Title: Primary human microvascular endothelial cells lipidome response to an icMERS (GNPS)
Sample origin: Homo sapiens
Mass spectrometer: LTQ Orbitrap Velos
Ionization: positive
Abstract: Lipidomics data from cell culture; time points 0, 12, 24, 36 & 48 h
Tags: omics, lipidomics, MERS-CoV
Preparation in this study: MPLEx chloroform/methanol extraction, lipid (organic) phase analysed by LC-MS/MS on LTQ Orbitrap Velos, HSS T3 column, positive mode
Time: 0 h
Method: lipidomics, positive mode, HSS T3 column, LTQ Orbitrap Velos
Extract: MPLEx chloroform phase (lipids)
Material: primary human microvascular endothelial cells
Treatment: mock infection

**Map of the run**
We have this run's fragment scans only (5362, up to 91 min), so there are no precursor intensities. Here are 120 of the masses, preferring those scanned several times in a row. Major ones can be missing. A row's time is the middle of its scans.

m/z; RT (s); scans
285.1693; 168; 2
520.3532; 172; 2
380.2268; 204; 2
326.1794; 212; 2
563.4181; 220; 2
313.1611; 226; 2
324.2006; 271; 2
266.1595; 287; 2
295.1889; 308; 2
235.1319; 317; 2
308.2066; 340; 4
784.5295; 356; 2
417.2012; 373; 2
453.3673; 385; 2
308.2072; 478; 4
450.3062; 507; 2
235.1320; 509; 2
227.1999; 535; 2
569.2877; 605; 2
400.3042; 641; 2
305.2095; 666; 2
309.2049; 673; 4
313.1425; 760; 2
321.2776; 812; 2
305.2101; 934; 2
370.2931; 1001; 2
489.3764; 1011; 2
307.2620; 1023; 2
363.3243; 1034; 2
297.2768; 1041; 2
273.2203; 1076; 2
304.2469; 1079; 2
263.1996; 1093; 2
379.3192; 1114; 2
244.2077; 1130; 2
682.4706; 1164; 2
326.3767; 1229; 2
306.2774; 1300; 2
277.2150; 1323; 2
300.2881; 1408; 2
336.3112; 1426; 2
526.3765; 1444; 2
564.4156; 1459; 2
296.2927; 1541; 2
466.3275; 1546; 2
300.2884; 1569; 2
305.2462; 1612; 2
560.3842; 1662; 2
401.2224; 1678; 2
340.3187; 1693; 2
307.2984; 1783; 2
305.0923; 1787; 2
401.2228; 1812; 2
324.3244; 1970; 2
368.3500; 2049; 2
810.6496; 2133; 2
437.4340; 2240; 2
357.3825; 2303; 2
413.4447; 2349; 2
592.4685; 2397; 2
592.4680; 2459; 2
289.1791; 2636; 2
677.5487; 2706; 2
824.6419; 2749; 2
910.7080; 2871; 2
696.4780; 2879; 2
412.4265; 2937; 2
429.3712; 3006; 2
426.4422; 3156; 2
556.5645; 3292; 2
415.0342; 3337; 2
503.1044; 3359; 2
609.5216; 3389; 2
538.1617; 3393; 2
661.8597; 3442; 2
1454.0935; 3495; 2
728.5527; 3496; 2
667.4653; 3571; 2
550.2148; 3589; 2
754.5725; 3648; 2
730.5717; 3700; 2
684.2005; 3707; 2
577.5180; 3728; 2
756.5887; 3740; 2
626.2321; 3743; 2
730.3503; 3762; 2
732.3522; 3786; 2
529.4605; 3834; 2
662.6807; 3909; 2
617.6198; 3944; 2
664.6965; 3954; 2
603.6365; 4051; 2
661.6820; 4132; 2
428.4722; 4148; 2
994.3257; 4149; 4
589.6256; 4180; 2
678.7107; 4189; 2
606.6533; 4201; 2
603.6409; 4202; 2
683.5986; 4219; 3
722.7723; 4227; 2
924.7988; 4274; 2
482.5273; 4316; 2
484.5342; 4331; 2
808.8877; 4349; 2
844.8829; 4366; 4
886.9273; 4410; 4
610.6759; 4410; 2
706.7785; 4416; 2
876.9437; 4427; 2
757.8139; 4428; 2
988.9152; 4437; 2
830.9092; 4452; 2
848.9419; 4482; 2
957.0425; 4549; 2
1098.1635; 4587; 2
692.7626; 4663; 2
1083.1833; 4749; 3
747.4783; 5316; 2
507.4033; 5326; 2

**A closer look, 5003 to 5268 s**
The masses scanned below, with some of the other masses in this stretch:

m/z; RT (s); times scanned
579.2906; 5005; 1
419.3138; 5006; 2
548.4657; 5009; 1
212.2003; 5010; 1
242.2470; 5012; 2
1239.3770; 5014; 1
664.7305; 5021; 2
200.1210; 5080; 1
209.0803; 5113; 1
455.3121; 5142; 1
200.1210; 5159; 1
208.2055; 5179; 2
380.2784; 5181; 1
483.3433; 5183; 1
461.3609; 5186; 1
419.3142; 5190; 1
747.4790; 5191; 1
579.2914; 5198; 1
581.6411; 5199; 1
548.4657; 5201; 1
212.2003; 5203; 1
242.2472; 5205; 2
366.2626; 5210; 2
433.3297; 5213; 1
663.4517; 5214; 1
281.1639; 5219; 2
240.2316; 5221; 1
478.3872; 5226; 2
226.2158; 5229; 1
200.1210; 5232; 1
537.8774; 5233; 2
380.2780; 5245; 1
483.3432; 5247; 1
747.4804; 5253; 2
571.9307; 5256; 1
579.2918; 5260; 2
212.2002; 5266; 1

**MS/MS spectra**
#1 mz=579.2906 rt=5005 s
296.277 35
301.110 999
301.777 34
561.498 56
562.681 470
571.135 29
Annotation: Tentative composition C32H44NaO8+. This scan alone may not settle the call. Some main peaks are unassigned, so the spectrum may be mixed.

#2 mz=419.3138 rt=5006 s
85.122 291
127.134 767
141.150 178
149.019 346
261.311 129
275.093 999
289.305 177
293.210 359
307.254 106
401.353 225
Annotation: Tentative composition C26H43O4+. This scan alone may not settle the call. Some main peaks are unassigned, so the spectrum may be mixed.

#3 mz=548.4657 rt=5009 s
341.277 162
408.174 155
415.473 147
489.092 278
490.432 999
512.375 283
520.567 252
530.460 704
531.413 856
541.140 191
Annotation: Tentative composition C34H62NO4+. Some main peaks are unassigned, so the spectrum may be mixed.

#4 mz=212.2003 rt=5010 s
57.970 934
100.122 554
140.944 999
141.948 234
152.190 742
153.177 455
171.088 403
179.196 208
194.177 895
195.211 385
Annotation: Tentative composition C13H26NO+. Some main peaks are unassigned, so the spectrum may be mixed.

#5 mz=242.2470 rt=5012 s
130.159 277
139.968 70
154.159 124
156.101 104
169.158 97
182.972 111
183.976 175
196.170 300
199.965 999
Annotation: Low-mass fragments fit 154.159 C10H20N+, 130.159 C8H20N+.

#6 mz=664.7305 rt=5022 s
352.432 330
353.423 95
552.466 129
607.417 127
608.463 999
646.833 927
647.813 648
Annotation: Likely inorganic or metal-containing ion. (p = 0.80)

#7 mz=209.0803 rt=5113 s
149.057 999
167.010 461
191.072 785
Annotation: Likely formula C11H12O4 ([M+H]+, ion C11H13O4+). Some main peaks are unassigned, so the spectrum may be mixed.

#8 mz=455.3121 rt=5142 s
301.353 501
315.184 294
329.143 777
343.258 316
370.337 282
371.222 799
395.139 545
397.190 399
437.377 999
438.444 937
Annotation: Tentative composition C27H44NaO4+. Another ion of the same compound would help confirm this.

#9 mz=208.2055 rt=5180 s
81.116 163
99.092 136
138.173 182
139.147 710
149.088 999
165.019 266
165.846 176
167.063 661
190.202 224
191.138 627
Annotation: Tentative composition C14H26N+. Some main peaks are unassigned, so the spectrum may be mixed.

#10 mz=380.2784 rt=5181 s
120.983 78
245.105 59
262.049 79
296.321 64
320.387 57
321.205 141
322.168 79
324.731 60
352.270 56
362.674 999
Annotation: Tentative composition C22H38NO4+. This scan alone may not settle the call. Some main peaks are unassigned, so the spectrum may be mixed.

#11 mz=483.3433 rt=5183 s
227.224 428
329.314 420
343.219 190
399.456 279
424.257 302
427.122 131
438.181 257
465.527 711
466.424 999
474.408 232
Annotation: Tentative composition C29H48NaO4+. This scan alone may not settle the call.

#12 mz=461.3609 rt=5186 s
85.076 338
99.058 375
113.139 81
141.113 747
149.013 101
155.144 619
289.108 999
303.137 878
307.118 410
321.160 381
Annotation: Low-mass fragments fit 141.113 C6H13N4+, 85.076 C4H9N2+.

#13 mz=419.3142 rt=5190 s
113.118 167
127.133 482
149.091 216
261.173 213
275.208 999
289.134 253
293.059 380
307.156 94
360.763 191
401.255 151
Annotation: Tentative composition C26H43O4+. This scan alone may not settle the call. Some main peaks are unassigned, so the spectrum may be mixed.

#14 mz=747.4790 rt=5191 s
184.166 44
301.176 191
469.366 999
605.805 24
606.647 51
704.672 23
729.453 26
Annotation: Ranked ion formulas (unconfirmed): C39H72O11P+ 0.13.

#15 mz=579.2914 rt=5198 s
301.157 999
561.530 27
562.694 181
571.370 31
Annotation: Tentative composition C32H44NaO8+. This scan alone may not settle the call. (p = 0.72)

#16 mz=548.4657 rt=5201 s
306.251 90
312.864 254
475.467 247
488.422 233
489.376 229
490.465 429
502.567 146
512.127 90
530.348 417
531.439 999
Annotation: Tentative composition C34H62NO4+.

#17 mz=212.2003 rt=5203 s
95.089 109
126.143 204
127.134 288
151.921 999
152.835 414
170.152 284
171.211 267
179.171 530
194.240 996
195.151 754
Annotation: Tentative composition C13H26NO+. Some main peaks are unassigned, so the spectrum may be mixed.

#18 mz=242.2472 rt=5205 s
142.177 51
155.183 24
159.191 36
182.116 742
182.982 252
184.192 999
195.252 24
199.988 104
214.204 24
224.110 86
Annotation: Tentative composition C15H32NO+. This scan alone may not settle the call. Some main peaks are unassigned, so the spectrum may be mixed.

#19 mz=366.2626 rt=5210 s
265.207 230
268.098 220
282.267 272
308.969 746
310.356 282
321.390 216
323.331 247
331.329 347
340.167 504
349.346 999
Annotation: Tentative composition C21H36NO4+. Some main peaks are unassigned, so the spectrum may be mixed.

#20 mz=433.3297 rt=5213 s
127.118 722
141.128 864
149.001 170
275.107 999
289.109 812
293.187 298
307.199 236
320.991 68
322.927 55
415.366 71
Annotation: Tentative composition C27H45O4+. This scan alone may not settle the call. Some main peaks are unassigned, so the spectrum may be mixed.

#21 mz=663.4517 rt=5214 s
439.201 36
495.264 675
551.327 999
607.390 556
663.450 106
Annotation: Likely Tris(2,4-di-tert-butylphenyl)phosphate, CC(C)(C)c1ccc(OP(=O)(Oc2ccc(C(C)(C)C)cc2C(C)(C)C)Oc2ccc(C(C)(C)C)cc2C(C)(C)C)c(C(C)(C)C)c1 or a close isomer (C42H63O4P, [M+H]+). (p = 0.75).
Chance of each structure for C42H63O4P [M+H]+:
  0.43 Tris(2,4-di-tert-butylphenyl)phosphate, CC(C)(C)c1ccc(OP(=O)(Oc2ccc(C(C)(C)C)cc2C(C)(C)C)Oc2ccc(C(C)(C)C)cc2C(C)(C)C)c(C(C)(C)C)c1
  0.04 tris(3,5-ditert-butylphenyl) phosphate, CC(C)(C)c1cc(OP(=O)(Oc2cc(C(C)(C)C)cc(C(C)(C)C)c2)Oc2cc(C(C)(C)C)cc(C(C)(C)C)c2)cc(C(C)(C)C)c1
  0.53 not listed
Assigned peaks:
  495.264 C30H40O4P+
  551.327 C34H48O4P+
  607.390 C38H56O4P+
  663.450 precursor

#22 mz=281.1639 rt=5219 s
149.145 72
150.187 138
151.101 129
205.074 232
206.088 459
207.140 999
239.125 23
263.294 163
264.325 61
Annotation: Tentative composition C18H21N2O+. This scan alone may not settle the call. Some main peaks are unassigned, so the spectrum may be mixed.

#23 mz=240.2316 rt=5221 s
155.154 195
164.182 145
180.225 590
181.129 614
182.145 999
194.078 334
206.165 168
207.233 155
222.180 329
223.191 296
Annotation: Tentative composition C15H30NO+. Some main peaks are unassigned, so the spectrum may be mixed.

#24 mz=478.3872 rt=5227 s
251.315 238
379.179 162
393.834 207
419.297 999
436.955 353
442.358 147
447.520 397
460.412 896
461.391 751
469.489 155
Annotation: Tentative composition C29H52NO4+. This scan alone may not settle the call. Some main peaks are unassigned, so the spectrum may be mixed.

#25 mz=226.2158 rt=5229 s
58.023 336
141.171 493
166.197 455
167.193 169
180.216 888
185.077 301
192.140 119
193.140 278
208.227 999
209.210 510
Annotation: Tentative composition C14H28NO+. Another ion of the same compound would help confirm this. Some main peaks are unassigned, so the spectrum may be mixed.

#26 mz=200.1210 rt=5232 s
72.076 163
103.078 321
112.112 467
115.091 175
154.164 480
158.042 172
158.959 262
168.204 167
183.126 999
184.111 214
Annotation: Low-mass fragments fit 112.112 C7H14N+.

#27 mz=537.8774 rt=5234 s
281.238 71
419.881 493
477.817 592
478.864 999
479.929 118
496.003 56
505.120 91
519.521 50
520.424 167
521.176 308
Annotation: Likely inorganic or metal-containing ion. This scan alone may not settle the call. (p = 0.78)

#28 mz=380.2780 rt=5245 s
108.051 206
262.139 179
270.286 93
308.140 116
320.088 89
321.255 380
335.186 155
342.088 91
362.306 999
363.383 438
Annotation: Tentative composition C22H38NO4+. This scan alone may not settle the call. Some main peaks are unassigned, so the spectrum may be mixed.

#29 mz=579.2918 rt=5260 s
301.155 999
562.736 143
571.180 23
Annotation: Tentative composition C32H44NaO8+. This scan alone may not settle the call. (p = 0.73).
Chance of each structure for C32H44O8 [M+Na]+:
  0.33 Cucurbitacin E, CC(=O)OC(C)(C)C=CC(=O)C(C)(O)C1C(O)CC2(C)C3CC=C4C(C=C(O)C(=O)C4(C)C)C3(C)C(=O)CC12C
  0.67 not listed
Assigned peaks:
  301.155 C20H22NaO+

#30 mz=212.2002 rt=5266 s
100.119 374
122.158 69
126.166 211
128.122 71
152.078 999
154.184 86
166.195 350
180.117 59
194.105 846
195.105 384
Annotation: Tentative composition C13H26NO+. Some main peaks are unassigned, so the spectrum may be mixed.

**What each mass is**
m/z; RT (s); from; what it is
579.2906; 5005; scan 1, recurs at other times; tentatively C32H44NaO8+ (the spectrum may be mixed) (perhaps background, or a peak's tail)
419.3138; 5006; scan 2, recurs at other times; tentatively C26H43O4+ (the spectrum may be mixed) (perhaps background, or a peak's tail)
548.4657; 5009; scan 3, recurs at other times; tentatively C34H62NO4+ (the spectrum may be mixed) (perhaps background, or a peak's tail)
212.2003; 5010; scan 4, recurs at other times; tentatively C13H26NO+ (the spectrum may be mixed) (perhaps background, or a peak's tail)
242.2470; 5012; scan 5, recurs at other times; unknown (perhaps background, or a peak's tail)
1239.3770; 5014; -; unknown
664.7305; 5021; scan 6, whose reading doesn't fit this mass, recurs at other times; unknown (perhaps background, or a peak's tail)
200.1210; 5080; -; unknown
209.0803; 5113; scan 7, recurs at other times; probably C11H12O4 [M+H]+ (the spectrum may be mixed) (perhaps background, or a peak's tail)
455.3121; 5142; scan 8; tentatively C27H44NaO4+
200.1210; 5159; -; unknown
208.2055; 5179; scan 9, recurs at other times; tentatively C14H26N+ (the spectrum may be mixed) (perhaps background, or a peak's tail)
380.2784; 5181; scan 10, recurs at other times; tentatively C22H38NO4+ (the spectrum may be mixed) (perhaps background, or a peak's tail)
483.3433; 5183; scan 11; tentatively C29H48NaO4+
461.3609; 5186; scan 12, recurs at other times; unknown (perhaps background, or a peak's tail)
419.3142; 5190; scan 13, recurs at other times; tentatively C26H43O4+ (the spectrum may be mixed) (perhaps background, or a peak's tail)
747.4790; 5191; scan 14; unknown
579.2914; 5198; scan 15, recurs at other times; tentatively C32H44NaO8+ (perhaps background, or a peak's tail)
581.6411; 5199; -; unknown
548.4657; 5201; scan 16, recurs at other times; tentatively C34H62NO4+ (perhaps background, or a peak's tail)
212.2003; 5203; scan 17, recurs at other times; tentatively C13H26NO+ (the spectrum may be mixed) (perhaps background, or a peak's tail)
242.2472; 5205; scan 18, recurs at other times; tentatively C15H32NO+ (the spectrum may be mixed) (perhaps background, or a peak's tail)
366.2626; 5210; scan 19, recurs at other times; tentatively C21H36NO4+ (the spectrum may be mixed) (perhaps background, or a peak's tail)
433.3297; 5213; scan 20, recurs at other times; tentatively C27H45O4+ (the spectrum may be mixed) (perhaps background, or a peak's tail)
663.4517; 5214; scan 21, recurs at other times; likely Tris(2,4-di-tert-butylphenyl)phosphate or an isomer, C42H63O4P [M+H]+, usually a lab contaminant (perhaps background, or a peak's tail)
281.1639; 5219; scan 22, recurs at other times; tentatively C18H21N2O+ (the spectrum may be mixed) (perhaps background, or a peak's tail)
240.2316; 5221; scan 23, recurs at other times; tentatively C15H30NO+ (the spectrum may be mixed) (perhaps background, or a peak's tail)
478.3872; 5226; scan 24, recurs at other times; tentatively C29H52NO4+ (the spectrum may be mixed) (perhaps background, or a peak's tail)
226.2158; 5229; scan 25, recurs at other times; tentatively C14H28NO+ (the spectrum may be mixed) (perhaps background, or a peak's tail)
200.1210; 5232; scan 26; unknown
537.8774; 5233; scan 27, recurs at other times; probably an inorganic or metal-containing ion (perhaps background, or a peak's tail)
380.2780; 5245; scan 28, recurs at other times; tentatively C22H38NO4+ (the spectrum may be mixed) (perhaps background, or a peak's tail)
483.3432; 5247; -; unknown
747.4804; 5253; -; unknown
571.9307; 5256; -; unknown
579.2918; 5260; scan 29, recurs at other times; tentatively C32H44NaO8+ (perhaps background, or a peak's tail)
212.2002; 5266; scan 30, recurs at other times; tentatively C13H26NO+ (the spectrum may be mixed) (perhaps background, or a peak's tail)